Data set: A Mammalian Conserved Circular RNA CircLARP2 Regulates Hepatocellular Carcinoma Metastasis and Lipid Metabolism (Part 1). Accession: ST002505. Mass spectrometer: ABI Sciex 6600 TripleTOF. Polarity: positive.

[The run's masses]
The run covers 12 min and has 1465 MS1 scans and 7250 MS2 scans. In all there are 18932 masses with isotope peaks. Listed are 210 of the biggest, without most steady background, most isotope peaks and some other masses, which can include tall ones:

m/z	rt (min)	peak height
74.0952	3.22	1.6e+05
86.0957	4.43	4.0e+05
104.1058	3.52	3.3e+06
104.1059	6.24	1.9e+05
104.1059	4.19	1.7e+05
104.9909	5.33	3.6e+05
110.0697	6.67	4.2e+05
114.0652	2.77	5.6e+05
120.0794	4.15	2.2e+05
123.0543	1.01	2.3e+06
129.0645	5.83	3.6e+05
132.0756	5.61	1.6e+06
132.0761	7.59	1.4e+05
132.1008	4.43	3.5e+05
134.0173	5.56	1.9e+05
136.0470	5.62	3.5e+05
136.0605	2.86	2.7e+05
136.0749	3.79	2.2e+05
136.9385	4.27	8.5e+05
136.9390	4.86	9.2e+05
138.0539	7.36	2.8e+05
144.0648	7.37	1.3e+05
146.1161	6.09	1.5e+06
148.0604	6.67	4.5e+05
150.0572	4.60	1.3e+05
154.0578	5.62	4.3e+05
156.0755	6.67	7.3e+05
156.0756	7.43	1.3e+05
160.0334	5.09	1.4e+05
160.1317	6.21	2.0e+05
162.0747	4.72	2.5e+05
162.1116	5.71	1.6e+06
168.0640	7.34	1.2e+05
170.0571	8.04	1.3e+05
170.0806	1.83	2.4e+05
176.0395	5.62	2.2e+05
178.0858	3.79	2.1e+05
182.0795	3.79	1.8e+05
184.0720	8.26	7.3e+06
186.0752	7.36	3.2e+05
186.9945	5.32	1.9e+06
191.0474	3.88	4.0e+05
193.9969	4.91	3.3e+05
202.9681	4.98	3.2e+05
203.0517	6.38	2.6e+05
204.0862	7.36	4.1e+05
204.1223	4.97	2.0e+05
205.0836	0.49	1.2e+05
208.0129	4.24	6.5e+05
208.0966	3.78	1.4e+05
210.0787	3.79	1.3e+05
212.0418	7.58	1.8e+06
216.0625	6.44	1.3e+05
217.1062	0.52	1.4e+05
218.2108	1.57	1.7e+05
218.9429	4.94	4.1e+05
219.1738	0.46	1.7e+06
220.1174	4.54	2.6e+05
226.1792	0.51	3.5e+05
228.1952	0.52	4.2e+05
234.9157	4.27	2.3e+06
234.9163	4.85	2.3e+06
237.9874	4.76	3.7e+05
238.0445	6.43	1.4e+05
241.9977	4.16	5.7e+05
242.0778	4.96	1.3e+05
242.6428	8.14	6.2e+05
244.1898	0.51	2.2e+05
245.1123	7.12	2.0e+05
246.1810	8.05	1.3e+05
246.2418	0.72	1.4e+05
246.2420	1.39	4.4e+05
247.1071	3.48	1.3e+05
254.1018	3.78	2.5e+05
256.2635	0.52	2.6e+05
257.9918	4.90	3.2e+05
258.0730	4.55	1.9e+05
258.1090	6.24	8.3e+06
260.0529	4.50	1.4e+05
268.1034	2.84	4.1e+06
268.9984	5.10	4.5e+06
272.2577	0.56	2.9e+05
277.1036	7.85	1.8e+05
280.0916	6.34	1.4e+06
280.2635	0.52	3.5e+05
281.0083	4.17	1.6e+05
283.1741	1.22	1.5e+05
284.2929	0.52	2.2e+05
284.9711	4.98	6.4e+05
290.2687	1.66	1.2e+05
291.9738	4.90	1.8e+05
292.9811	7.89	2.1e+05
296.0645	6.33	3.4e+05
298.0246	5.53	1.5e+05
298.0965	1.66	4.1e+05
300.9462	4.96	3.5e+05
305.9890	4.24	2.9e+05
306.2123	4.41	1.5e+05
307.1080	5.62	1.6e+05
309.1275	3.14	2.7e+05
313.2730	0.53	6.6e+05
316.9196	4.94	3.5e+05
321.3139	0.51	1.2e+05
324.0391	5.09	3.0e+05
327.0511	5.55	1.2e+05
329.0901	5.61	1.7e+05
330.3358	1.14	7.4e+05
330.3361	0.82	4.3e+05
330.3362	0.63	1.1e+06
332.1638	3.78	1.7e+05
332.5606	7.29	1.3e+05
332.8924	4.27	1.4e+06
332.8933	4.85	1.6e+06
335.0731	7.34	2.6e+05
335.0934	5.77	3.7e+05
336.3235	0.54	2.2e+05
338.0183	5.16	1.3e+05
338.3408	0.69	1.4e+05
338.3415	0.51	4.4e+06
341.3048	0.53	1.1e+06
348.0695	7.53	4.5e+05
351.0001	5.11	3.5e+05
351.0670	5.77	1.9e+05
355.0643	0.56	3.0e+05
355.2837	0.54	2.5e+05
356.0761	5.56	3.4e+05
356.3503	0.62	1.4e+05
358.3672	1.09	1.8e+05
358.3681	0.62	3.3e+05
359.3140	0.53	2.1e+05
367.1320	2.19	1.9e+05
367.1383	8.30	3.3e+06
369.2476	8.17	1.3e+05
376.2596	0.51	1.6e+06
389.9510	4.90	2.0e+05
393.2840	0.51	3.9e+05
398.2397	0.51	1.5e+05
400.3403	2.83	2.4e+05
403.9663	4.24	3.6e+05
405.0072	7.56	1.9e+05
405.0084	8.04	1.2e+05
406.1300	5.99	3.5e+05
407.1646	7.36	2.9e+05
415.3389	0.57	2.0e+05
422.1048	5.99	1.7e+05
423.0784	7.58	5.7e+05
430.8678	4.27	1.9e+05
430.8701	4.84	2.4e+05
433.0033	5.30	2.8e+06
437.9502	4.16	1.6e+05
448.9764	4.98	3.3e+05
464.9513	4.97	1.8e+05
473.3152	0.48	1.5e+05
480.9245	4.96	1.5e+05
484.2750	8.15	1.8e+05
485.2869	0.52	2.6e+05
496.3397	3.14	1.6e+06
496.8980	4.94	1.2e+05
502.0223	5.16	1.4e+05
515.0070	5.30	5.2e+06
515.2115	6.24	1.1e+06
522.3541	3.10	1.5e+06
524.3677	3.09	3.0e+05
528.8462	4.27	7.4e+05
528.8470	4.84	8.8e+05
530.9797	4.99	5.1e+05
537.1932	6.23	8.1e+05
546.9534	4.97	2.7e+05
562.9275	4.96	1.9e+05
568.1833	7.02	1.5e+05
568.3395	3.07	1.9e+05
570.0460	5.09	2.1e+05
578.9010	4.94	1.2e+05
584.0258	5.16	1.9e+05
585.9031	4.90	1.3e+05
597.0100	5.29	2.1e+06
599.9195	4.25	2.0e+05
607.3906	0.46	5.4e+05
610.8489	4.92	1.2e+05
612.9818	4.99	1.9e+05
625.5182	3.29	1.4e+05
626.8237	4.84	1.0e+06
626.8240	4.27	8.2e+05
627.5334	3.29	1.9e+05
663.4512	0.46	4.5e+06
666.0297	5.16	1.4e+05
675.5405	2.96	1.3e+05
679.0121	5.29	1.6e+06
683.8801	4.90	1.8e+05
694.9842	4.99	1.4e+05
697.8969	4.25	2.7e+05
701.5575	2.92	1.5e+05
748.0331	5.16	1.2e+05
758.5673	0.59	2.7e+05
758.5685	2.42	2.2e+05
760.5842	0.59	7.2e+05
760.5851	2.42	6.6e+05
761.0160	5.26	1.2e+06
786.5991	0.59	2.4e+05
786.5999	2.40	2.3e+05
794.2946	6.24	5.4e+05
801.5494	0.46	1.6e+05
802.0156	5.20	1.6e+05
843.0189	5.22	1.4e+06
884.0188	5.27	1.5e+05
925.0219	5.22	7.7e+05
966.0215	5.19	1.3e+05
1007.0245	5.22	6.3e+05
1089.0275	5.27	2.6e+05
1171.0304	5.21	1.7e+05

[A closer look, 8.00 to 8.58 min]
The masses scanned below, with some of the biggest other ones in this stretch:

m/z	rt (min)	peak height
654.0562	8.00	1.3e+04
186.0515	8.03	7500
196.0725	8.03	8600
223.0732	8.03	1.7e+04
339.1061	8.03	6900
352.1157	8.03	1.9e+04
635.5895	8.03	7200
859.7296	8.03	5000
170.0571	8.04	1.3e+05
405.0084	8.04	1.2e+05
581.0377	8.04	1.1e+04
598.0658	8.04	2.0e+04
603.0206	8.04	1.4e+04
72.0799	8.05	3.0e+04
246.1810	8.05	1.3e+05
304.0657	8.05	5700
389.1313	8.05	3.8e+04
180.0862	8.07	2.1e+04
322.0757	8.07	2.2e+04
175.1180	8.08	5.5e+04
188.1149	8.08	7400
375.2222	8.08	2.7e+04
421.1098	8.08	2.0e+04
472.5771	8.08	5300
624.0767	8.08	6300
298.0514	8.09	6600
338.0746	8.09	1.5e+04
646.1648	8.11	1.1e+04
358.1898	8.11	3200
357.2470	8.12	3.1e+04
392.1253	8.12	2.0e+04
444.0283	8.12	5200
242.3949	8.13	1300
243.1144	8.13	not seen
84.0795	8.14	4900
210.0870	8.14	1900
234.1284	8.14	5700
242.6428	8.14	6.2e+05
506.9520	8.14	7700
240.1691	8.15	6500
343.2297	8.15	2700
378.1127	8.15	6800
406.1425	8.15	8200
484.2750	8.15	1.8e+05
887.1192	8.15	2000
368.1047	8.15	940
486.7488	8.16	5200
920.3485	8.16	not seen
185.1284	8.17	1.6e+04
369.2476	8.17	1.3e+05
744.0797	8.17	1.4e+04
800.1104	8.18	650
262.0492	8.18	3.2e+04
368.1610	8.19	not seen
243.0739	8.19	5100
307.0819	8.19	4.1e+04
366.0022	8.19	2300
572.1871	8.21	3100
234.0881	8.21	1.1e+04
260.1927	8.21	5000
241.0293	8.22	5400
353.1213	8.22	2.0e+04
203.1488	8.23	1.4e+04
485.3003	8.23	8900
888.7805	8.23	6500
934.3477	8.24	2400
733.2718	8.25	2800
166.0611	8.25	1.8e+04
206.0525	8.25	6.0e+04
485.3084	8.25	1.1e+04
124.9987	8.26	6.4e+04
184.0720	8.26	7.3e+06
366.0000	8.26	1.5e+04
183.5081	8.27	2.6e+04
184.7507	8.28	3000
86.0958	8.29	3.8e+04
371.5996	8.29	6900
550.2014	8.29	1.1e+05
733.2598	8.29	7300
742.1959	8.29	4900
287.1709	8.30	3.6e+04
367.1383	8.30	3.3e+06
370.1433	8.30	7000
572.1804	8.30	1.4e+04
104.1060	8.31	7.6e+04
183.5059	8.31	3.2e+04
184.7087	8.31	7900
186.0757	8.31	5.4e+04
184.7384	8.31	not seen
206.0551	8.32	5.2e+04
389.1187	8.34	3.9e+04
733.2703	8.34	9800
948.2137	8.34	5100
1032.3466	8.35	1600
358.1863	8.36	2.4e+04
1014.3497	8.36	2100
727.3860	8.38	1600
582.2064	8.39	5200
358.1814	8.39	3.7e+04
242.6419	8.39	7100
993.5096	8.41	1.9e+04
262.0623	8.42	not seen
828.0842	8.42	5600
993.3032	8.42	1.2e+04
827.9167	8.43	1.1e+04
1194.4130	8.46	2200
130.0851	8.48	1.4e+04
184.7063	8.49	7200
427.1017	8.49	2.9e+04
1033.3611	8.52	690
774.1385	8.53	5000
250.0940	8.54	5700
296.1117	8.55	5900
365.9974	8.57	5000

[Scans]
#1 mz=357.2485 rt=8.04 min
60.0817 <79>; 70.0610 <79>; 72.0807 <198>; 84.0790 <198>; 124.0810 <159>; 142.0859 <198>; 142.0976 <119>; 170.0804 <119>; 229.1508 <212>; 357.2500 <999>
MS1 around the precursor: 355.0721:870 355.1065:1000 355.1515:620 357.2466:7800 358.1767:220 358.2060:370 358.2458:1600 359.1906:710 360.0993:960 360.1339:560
Ion C17H33N4O4+, likely [M+H]+ of C17H32N4O4; structure open. This spectrum alone may not be enough to confirm it. (p = 0.70).
Peak assignments:
  m/z 357.2500 C17H33N4O4+ precursor
  m/z 170.0804 C8H12NO3+
  m/z 142.0976 C6H12N3O+
  m/z 142.0859 C7H12NO2+
  m/z 72.0807 C4H10N+
  m/z 60.0817 C3H10N+

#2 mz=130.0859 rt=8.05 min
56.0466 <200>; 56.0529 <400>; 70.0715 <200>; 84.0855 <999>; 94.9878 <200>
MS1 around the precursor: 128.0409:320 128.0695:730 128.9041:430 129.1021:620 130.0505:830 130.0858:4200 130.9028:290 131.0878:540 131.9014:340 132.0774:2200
Tentative composition C6H12NO2+. Much of the strong signal is not assigned to this ion.

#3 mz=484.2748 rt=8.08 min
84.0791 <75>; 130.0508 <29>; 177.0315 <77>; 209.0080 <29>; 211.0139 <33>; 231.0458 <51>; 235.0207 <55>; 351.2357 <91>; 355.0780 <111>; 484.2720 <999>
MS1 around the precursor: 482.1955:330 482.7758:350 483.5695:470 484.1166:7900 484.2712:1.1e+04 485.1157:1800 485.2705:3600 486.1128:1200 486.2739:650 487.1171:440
No confident match or formula.

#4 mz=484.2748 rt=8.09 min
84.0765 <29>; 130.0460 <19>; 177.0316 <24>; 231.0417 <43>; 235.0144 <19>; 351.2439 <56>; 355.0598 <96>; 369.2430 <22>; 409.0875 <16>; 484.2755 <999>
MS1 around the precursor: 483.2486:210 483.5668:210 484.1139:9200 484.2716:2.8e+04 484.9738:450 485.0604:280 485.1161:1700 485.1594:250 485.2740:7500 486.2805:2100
No annotation.

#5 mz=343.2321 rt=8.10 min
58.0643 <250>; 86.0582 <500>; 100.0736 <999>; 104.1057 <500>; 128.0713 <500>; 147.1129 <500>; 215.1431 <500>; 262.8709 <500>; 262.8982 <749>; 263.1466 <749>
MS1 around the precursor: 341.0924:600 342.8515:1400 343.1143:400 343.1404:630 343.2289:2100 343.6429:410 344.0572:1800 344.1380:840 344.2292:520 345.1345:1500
Small ions: 128.0713 C6H10NO2+, 104.1057 C5H14NO+, 58.0643 C3H8N+. Often a marker: 104.1057 (choline); isomers are possible. The spectrum may be mixed.

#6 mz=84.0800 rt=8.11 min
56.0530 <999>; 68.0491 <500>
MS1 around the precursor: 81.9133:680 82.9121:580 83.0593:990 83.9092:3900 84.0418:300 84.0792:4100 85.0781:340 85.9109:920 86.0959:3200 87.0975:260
Composition C5H10N+; not identified further. This scan alone may not settle the call. Much of the strong signal is not assigned to this ion. The spectrum may be mixed.

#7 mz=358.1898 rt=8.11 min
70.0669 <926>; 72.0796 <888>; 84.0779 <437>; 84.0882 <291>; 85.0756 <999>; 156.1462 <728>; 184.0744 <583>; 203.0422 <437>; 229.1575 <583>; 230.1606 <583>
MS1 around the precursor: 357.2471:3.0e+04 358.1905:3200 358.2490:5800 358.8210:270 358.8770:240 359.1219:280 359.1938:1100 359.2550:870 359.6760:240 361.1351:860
Small ions: 85.0756 C4H9N2+, 72.0796 C4H10N+. The spectrum may be mixed.

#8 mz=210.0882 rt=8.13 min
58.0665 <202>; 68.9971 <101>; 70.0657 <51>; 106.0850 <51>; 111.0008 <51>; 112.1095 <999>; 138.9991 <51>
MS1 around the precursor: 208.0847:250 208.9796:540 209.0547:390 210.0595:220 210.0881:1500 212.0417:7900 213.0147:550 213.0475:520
Tentative composition C9H17KNO2+. This ion alone may not settle the call. Much of the strong signal is not assigned to this ion.

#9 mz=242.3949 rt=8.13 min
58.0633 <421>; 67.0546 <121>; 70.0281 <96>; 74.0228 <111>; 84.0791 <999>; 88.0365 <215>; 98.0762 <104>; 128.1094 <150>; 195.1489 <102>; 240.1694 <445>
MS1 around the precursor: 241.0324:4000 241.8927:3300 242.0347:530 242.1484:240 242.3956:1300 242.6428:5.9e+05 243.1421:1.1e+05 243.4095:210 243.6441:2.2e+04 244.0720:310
Unassigned. The spectrum may be mixed.

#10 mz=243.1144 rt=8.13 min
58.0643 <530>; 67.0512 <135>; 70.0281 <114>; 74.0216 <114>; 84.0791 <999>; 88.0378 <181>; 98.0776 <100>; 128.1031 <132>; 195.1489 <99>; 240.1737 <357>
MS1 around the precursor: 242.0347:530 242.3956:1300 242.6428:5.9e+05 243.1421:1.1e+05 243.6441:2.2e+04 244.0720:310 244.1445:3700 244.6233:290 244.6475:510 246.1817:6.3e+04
Small ions: 88.0378 C3H6NO2+, 70.0281 C3H4NO+, 58.0643 C3H8N+.

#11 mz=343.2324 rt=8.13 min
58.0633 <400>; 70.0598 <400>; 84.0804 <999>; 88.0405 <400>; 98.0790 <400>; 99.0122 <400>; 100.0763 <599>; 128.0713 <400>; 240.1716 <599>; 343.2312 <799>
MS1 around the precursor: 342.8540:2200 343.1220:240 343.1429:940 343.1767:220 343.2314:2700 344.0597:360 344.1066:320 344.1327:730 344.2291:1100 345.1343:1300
Small ions: 88.0405 C3H6NO2+, 84.0804 C5H10N+. Often a marker: 84.0804 (lysine or pipecolate immonium); isomers are possible. The spectrum may be mixed.

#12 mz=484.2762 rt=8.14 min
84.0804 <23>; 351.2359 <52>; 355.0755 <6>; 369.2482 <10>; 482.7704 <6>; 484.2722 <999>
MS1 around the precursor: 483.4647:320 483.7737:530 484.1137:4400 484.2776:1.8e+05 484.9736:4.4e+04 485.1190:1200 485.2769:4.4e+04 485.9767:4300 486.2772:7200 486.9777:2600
Candidate ion formulas, none certain: C21H42NO11+ 0.19. Small ions: 84.0804 C5H10N+. Often a marker: 84.0804 (lysine or pipecolate immonium); isomers are possible.

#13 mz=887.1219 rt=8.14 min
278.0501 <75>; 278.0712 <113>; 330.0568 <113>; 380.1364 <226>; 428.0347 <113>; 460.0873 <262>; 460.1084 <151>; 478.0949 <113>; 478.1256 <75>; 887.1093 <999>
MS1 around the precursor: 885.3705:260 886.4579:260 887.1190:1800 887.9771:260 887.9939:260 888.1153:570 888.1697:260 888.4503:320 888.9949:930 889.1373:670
Not annotated. The spectrum may be mixed.

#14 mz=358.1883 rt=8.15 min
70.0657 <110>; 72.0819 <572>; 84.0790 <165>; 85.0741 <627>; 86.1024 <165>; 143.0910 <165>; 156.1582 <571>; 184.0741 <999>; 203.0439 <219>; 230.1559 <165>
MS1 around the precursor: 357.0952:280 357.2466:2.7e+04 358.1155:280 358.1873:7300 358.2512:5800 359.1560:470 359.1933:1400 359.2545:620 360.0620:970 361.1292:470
Small ions: 72.0819 C4H10N+, 70.0657 C4H8N+.

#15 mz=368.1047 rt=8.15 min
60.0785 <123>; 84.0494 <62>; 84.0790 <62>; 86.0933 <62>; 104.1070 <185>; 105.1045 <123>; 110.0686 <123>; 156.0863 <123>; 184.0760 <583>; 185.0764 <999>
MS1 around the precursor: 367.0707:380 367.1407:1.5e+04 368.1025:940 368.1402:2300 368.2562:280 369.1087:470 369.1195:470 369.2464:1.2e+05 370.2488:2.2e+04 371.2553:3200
Small ions: 104.1070 C5H14NO+. Often a marker: 104.1070 (choline); isomers are possible. The spectrum may be mixed.

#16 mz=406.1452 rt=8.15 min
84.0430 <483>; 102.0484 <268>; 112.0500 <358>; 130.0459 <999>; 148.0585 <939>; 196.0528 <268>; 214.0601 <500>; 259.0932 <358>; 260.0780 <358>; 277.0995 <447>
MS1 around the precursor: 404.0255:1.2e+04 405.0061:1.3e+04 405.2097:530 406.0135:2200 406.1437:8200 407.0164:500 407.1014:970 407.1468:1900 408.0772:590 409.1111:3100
Tentative composition C15H24N3O10+.

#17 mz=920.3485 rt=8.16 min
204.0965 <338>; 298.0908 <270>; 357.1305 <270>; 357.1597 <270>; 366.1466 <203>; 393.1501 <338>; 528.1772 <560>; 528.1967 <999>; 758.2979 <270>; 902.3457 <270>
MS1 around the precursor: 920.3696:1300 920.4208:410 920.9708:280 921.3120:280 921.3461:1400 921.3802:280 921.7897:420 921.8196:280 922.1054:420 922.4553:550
Precursor loses C6H10O5 to 758.2979.

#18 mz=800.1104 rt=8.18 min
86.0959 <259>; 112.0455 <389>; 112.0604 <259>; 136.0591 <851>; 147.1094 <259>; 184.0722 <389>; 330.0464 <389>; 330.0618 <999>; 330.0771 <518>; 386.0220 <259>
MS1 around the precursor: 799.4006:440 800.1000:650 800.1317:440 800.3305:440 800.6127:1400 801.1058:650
Small ions: 86.0959 C5H12N+.

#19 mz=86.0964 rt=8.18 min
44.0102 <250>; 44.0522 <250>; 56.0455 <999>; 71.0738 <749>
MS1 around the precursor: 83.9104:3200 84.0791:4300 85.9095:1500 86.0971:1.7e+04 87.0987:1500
Composition C5H12N+; not identified further. This scan alone may not settle the call. Much of the strong signal is not assigned to this ion.

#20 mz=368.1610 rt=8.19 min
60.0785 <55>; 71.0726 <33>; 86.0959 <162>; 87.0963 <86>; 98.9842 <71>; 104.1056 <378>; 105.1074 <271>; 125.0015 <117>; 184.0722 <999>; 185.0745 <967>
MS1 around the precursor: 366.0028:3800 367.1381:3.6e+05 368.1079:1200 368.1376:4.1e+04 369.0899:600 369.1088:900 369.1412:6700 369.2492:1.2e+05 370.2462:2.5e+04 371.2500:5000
Small ions: 104.1056 C5H14NO+, 86.0959 C5H12N+. Often a marker: 104.1056 (choline); isomers are possible.

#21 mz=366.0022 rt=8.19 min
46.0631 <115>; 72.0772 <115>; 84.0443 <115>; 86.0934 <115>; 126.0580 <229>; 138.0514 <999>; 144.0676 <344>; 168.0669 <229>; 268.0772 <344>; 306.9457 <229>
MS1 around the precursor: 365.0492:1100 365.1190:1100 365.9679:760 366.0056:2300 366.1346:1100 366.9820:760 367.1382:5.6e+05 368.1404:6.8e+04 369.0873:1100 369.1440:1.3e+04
Small ions: 84.0443 C4H6NO+.

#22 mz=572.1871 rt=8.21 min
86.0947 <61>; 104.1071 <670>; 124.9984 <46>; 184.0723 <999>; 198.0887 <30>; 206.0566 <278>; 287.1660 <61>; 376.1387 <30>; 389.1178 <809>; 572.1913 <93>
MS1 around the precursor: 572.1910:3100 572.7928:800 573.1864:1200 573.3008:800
Candidate ion formulas, none certain: C30H31NNaO9+ 0.13. Small ions: 104.1071 C5H14NO+. Often a marker: 104.1071 (choline); isomers are possible.

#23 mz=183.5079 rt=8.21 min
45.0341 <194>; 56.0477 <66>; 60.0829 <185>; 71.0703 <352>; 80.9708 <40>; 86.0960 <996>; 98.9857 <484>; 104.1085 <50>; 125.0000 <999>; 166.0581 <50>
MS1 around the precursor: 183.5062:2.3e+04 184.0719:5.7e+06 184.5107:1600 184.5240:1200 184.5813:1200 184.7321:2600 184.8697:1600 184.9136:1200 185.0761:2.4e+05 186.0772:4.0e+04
Unassigned. The spectrum may be mixed.

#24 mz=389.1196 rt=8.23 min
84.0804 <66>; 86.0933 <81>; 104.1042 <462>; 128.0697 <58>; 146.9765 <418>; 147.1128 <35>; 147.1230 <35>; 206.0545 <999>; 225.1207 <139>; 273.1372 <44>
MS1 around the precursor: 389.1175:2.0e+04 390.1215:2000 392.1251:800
[2M+Na]+ of C5H14NO4P; best candidate, uncertain: Phosphocholine, C[N+](C)(C)CCOP(=O)([O-])O. This ion alone may not settle the call. (p = 0.52).
Peak assignments:
  m/z 206.0545 C5H14NNaO4P+
  m/z 128.0697 C6H10NO2+
  m/z 84.0804 C5H10N+

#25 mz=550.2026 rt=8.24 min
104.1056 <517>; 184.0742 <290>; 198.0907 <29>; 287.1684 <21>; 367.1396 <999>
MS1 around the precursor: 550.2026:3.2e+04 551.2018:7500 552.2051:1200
Candidate ion formulas, none certain: C23H37NO12P+ 0.37. Small ions: 104.1056 C5H14NO+. Often a marker: 104.1056 (choline); isomers are possible.

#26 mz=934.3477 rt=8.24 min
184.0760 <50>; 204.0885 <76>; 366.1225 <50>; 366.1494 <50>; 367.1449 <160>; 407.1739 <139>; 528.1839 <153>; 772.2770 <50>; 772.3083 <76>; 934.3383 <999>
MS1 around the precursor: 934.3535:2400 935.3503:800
Not annotated.

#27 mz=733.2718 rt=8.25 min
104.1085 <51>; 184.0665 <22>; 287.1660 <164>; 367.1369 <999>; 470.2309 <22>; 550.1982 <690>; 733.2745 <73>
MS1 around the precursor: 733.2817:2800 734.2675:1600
The ion at 367.1369 would be the monomer if this is a proton-bound dimer. Candidate ion formulas, none certain: C36H45O16+ 0.36.

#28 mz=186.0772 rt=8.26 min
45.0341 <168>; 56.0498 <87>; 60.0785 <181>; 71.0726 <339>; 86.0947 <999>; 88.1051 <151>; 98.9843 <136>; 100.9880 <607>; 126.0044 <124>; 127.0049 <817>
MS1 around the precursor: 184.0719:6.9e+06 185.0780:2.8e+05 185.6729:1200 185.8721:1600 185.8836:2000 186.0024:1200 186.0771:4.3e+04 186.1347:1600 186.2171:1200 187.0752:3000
Precursor loses C3H9N to 127.0049. Small ions: 56.0498 C3H6N+, 45.0341 C2H5O+.

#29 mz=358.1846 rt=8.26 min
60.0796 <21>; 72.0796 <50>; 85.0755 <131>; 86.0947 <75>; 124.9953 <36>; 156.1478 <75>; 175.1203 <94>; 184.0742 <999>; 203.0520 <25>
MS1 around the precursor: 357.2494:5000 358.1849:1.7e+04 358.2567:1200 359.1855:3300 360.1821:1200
Small ions: 156.1478 C8H18N3+, 85.0755 C4H9N2+, 72.0796 C4H10N+.

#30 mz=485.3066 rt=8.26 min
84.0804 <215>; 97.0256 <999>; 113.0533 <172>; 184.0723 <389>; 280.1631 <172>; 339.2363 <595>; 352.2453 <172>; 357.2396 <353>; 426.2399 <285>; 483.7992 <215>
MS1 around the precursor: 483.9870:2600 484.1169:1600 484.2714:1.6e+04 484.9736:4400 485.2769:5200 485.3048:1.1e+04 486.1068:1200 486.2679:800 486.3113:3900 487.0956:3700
Candidate ion formulas, none certain: C27H41N4O4+ 0.10. Small ions: 84.0804 C5H10N+. Often a marker: 84.0804 (lysine or pipecolate immonium); isomers are possible.

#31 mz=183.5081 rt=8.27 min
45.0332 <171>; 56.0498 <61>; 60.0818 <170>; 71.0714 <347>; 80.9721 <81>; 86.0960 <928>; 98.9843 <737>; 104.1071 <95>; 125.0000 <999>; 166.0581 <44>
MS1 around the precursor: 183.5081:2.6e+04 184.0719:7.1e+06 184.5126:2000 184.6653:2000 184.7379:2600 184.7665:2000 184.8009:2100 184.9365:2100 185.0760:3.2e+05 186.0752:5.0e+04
Not annotated. The spectrum may be mixed.

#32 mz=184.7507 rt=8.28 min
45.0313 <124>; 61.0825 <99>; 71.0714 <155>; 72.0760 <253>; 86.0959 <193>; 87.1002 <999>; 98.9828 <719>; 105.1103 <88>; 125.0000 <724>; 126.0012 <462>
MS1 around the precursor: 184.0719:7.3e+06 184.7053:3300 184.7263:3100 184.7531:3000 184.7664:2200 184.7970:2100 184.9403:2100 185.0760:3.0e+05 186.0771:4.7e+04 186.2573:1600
No confident match or formula. The spectrum may be mixed.

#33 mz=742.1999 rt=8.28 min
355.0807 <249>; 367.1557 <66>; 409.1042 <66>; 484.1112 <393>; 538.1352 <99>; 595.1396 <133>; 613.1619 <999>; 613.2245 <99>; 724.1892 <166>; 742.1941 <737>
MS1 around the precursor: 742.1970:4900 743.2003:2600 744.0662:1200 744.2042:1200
Candidate ion formulas, none certain: C28H40NO22+ 0.79. If right, neutral C28H39NO22, [M+H]+. If C28H40NO22+: fragment formulas: 724.1892 C28H38NO21+, 613.1619 C23H33O19+, 595.1396 C19H31O21+, 355.0807 C19H15O7+. Precursor loses H2O to 724.1892, C5H7NO3 to 613.1619.

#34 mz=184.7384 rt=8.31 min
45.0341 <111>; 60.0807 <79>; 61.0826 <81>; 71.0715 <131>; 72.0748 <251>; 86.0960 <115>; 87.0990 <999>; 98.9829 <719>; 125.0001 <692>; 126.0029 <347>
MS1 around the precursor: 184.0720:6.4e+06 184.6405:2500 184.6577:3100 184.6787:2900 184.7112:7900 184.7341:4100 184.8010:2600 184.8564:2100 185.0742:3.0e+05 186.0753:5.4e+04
Unknown.

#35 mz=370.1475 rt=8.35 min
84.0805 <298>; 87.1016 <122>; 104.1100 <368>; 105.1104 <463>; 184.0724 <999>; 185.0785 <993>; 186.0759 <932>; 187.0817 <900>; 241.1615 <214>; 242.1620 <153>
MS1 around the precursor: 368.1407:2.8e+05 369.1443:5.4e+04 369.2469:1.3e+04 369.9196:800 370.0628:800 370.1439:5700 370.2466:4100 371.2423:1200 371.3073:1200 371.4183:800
Small ions: 84.0805 C5H10N+. Often a marker: 84.0805 (lysine or pipecolate immonium); isomers are possible. The spectrum may be mixed.

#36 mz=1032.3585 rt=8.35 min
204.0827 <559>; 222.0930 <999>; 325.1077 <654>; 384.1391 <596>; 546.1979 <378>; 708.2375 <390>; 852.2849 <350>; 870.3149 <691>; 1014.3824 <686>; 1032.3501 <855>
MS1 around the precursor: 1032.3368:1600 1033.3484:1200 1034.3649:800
Ion C38H66NO31+, likely [M+H]+ of C38H65NO31; structure open. (p = 0.81). Class: Organooxygen compounds.
Candidates for C38H65NO31 [M+H]+, with the chance of each:
  CC(=O)NC1C(O)OC(CO)C(OC2OC(COC3OC(COC4OC(CO)C(O)C(O)C4O)C(O)C(OC4OC(CO)C(O)C(O)C4O)C3O)C(O)C(O)C2O)C1OC1OC(CO)C(O)C(O)C1O 0.05
  CC(=O)NC1C(O)OC(CO)C(OC2OC(COC3OC(CO)C(O)C(OC4OC(CO)C(O)C(O)C4O)C3OC3OC(CO)C(O)C(O)C3O)C(O)C(OC3OC(CO)C(O)C(O)C3O)C2O)C1O 0.04
  CC(=O)NC1C(O)OC(CO)C(OC2OC(COC3OC(COC4OC(CO)C(O)C(O)C4O)C(O)C(O)C3O)C(O)C(OC3OC(CO)C(O)C(O)C3O)C2O)C1OC1OC(CO)C(O)C(O)C1O 0.03
  Man5GlcNAc-VI, CC(=O)NC1C(O)OC(CO)C(OC2OC(COC3OC(CO)C(O)C(O)C3O)C(O)C(OC3OC(CO)C(O)C(O)C3OC3OC(CO)C(O)C(O)C3OC3OC(CO)C(O)C(O)C3O)C2O)C1O 0.03
  something else 0.85
Peak assignments:
  m/z 1032.3501 C38H66NO31+ precursor
  m/z 852.2849 C28H54NO28+
  m/z 708.2375 C22H46NO24+
  m/z 384.1391 C28H18NO+
  m/z 325.1077 C19H17O5+
  m/z 222.0930 C15H12NO+

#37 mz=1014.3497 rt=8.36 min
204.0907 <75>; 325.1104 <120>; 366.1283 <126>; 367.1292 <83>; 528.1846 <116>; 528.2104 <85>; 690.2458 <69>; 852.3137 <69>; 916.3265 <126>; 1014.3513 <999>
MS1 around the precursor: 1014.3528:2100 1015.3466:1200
Tentative composition C38H64NO30+. (p = 0.74). Class: Organooxygen compounds.
Peak assignments:
  m/z 1014.3513 C38H64NO30+ precursor
  m/z 690.2458 C26H44NO20+
  m/z 367.1292 C25H19O3+
  m/z 366.1283 C28H16N+
  m/z 325.1104 C12H21O10+

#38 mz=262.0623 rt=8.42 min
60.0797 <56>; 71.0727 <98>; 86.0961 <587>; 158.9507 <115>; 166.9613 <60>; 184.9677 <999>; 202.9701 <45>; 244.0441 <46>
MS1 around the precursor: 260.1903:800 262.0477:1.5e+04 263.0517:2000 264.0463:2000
Small ions: 60.0797 C3H10N+.

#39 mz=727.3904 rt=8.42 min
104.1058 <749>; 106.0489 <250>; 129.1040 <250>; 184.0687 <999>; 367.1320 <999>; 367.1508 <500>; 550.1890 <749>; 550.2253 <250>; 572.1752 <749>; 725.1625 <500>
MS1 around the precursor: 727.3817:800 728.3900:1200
Small ions: 106.0489 C3H8NO3+, 104.1058 C5H14NO+. Often a marker: 104.1058 (choline); isomers are possible.

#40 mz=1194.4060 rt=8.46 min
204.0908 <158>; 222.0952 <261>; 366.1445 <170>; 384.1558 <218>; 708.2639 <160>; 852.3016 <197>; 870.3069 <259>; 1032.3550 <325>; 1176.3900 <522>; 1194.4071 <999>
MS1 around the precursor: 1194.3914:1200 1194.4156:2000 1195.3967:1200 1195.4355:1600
Precursor loses H2O to 1176.3900, C6H10O5 to 1032.3550, C12H20O10 to 870.3069.

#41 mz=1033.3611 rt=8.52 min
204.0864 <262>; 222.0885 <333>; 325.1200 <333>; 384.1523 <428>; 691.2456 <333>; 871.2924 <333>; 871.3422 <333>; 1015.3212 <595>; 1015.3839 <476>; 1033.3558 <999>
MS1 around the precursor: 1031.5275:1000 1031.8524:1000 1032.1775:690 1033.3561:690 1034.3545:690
Tentative composition C38H66NO31+. The selected precursor is its M+1 isotope peak. (p = 0.72)

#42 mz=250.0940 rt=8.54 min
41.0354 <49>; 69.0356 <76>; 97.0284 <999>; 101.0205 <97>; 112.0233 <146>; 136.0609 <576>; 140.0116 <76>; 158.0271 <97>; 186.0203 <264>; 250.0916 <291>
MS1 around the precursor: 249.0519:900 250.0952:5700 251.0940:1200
Tentative composition C9H16NO7+. Possibly formed in the source. (p = 0.78).
Peak assignments:
  m/z 250.0916 C9H16NO7+ precursor
  m/z 136.0609 C4H10NO4+
  m/z 112.0233 CH6NO5+
  m/z 97.0284 C5H5O2+

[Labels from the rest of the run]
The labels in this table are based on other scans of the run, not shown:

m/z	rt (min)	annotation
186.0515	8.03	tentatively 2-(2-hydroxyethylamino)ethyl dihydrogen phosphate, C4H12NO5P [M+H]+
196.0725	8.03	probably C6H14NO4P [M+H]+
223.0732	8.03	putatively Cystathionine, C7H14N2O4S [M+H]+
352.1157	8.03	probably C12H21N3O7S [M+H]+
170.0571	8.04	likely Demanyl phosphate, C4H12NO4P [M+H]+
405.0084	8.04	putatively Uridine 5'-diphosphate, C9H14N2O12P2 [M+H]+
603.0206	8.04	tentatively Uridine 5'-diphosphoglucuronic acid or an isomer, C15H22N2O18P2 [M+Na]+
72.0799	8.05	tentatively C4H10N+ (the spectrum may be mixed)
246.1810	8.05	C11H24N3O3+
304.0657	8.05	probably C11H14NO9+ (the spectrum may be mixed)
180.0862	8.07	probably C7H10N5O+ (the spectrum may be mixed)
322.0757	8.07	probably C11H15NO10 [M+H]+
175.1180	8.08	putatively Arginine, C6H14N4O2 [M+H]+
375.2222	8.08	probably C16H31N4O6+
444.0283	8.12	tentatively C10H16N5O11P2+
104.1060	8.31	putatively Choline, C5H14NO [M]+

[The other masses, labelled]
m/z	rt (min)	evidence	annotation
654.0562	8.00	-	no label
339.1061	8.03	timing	probably [2M+H]+ of the molecule that gives 170.0571 (likely Demanyl phosphate)
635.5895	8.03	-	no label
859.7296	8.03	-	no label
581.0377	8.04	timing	probably [M+H]+ of the molecule that gives 603.0206 (tentatively Uridine 5'-diphosphoglucuronic acid or an isomer)
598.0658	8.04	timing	probably [M+NH4]+ of the molecule that gives 603.0206 (tentatively Uridine 5'-diphosphoglucuronic acid or an isomer)
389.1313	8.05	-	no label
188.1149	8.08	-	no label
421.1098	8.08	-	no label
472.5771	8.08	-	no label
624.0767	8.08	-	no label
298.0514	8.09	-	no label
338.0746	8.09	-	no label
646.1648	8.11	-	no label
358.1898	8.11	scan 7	no label
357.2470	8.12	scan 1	probably C17H32N4O4 [M+H]+
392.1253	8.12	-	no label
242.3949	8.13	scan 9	no label
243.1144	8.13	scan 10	no label
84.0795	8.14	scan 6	probably C5H10N+ (the spectrum may be mixed)
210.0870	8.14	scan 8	tentatively C9H17KNO2+ (the spectrum may be mixed)
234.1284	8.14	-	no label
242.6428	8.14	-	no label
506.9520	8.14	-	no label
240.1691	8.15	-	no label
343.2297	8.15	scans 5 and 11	no label
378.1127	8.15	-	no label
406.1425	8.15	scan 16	tentatively C15H24N3O10+
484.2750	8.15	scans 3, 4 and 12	no label
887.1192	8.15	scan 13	no label
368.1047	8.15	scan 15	no label
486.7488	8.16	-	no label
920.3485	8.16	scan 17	no label
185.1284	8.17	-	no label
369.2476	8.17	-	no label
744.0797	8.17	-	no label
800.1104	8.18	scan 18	no label
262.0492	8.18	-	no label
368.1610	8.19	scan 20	no label
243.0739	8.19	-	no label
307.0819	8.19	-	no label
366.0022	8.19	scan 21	no label
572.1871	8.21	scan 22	no label
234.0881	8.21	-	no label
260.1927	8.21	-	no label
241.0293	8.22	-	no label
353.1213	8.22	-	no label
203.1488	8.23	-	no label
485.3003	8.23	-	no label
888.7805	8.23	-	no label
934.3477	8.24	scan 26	no label
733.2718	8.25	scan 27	no label
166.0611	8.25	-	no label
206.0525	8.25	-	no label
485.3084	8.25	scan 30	no label
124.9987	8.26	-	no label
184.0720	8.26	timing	probably [M+H]+ of the molecule that gives 389.1187 (tentatively Phosphocholine)
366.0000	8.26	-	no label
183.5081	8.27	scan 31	no label
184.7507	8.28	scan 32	no label
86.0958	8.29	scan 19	probably C5H12N+ (the spectrum may be mixed)
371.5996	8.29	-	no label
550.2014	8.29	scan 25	no label
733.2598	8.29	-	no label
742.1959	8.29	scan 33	no label
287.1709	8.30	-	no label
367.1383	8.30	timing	probably [2M+H]+ of the molecule that gives 389.1187 (tentatively Phosphocholine)
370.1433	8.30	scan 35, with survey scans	probably an isotope peak of 367.1383
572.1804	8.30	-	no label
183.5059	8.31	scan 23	no label
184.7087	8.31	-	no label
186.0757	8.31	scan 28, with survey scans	probably an isotope peak of 184.0720
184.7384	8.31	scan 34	no label
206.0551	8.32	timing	probably [M+Na]+ of the molecule that gives 389.1187 (tentatively Phosphocholine)
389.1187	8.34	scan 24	tentatively Phosphocholine, C5H14NO4P [2M+Na]+
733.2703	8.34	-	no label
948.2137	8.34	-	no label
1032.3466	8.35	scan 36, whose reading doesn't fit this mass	no label
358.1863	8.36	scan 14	no label
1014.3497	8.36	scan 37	tentatively C38H64NO30+
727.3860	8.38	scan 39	no label
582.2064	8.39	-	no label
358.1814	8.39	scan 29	no label
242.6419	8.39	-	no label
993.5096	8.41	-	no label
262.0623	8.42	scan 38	no label
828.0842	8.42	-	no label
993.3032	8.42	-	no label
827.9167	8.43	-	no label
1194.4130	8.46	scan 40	no label
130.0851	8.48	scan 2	tentatively C6H12NO2+ (the spectrum may be mixed)
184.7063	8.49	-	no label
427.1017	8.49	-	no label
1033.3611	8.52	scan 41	perhaps an isotope peak of C38H66NO31+
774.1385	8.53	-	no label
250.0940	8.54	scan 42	tentatively C9H16NO7+
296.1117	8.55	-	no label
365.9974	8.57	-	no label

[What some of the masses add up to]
- At 8.04 min, 2 masses probably come from one molecule, likely Demanyl phosphate (C4H12NO4P): 170.0571 [M+H]+ and 339.1061 [2M+H]+.
- At 8.04 min, 3 masses probably come from one molecule, tentatively Uridine 5'-diphosphoglucuronic acid or an isomer (C15H22N2O18P2): 603.0206 [M+Na]+, 581.0377 [M+H]+ and 598.0658 [M+NH4]+.
- At 8.34 min, 4 masses probably come from one molecule, tentatively Phosphocholine (C5H14NO4P): 389.1187 [2M+Na]+, 184.0720 [M+H]+, 206.0551 [M+Na]+ and 367.1383 [2M+H]+.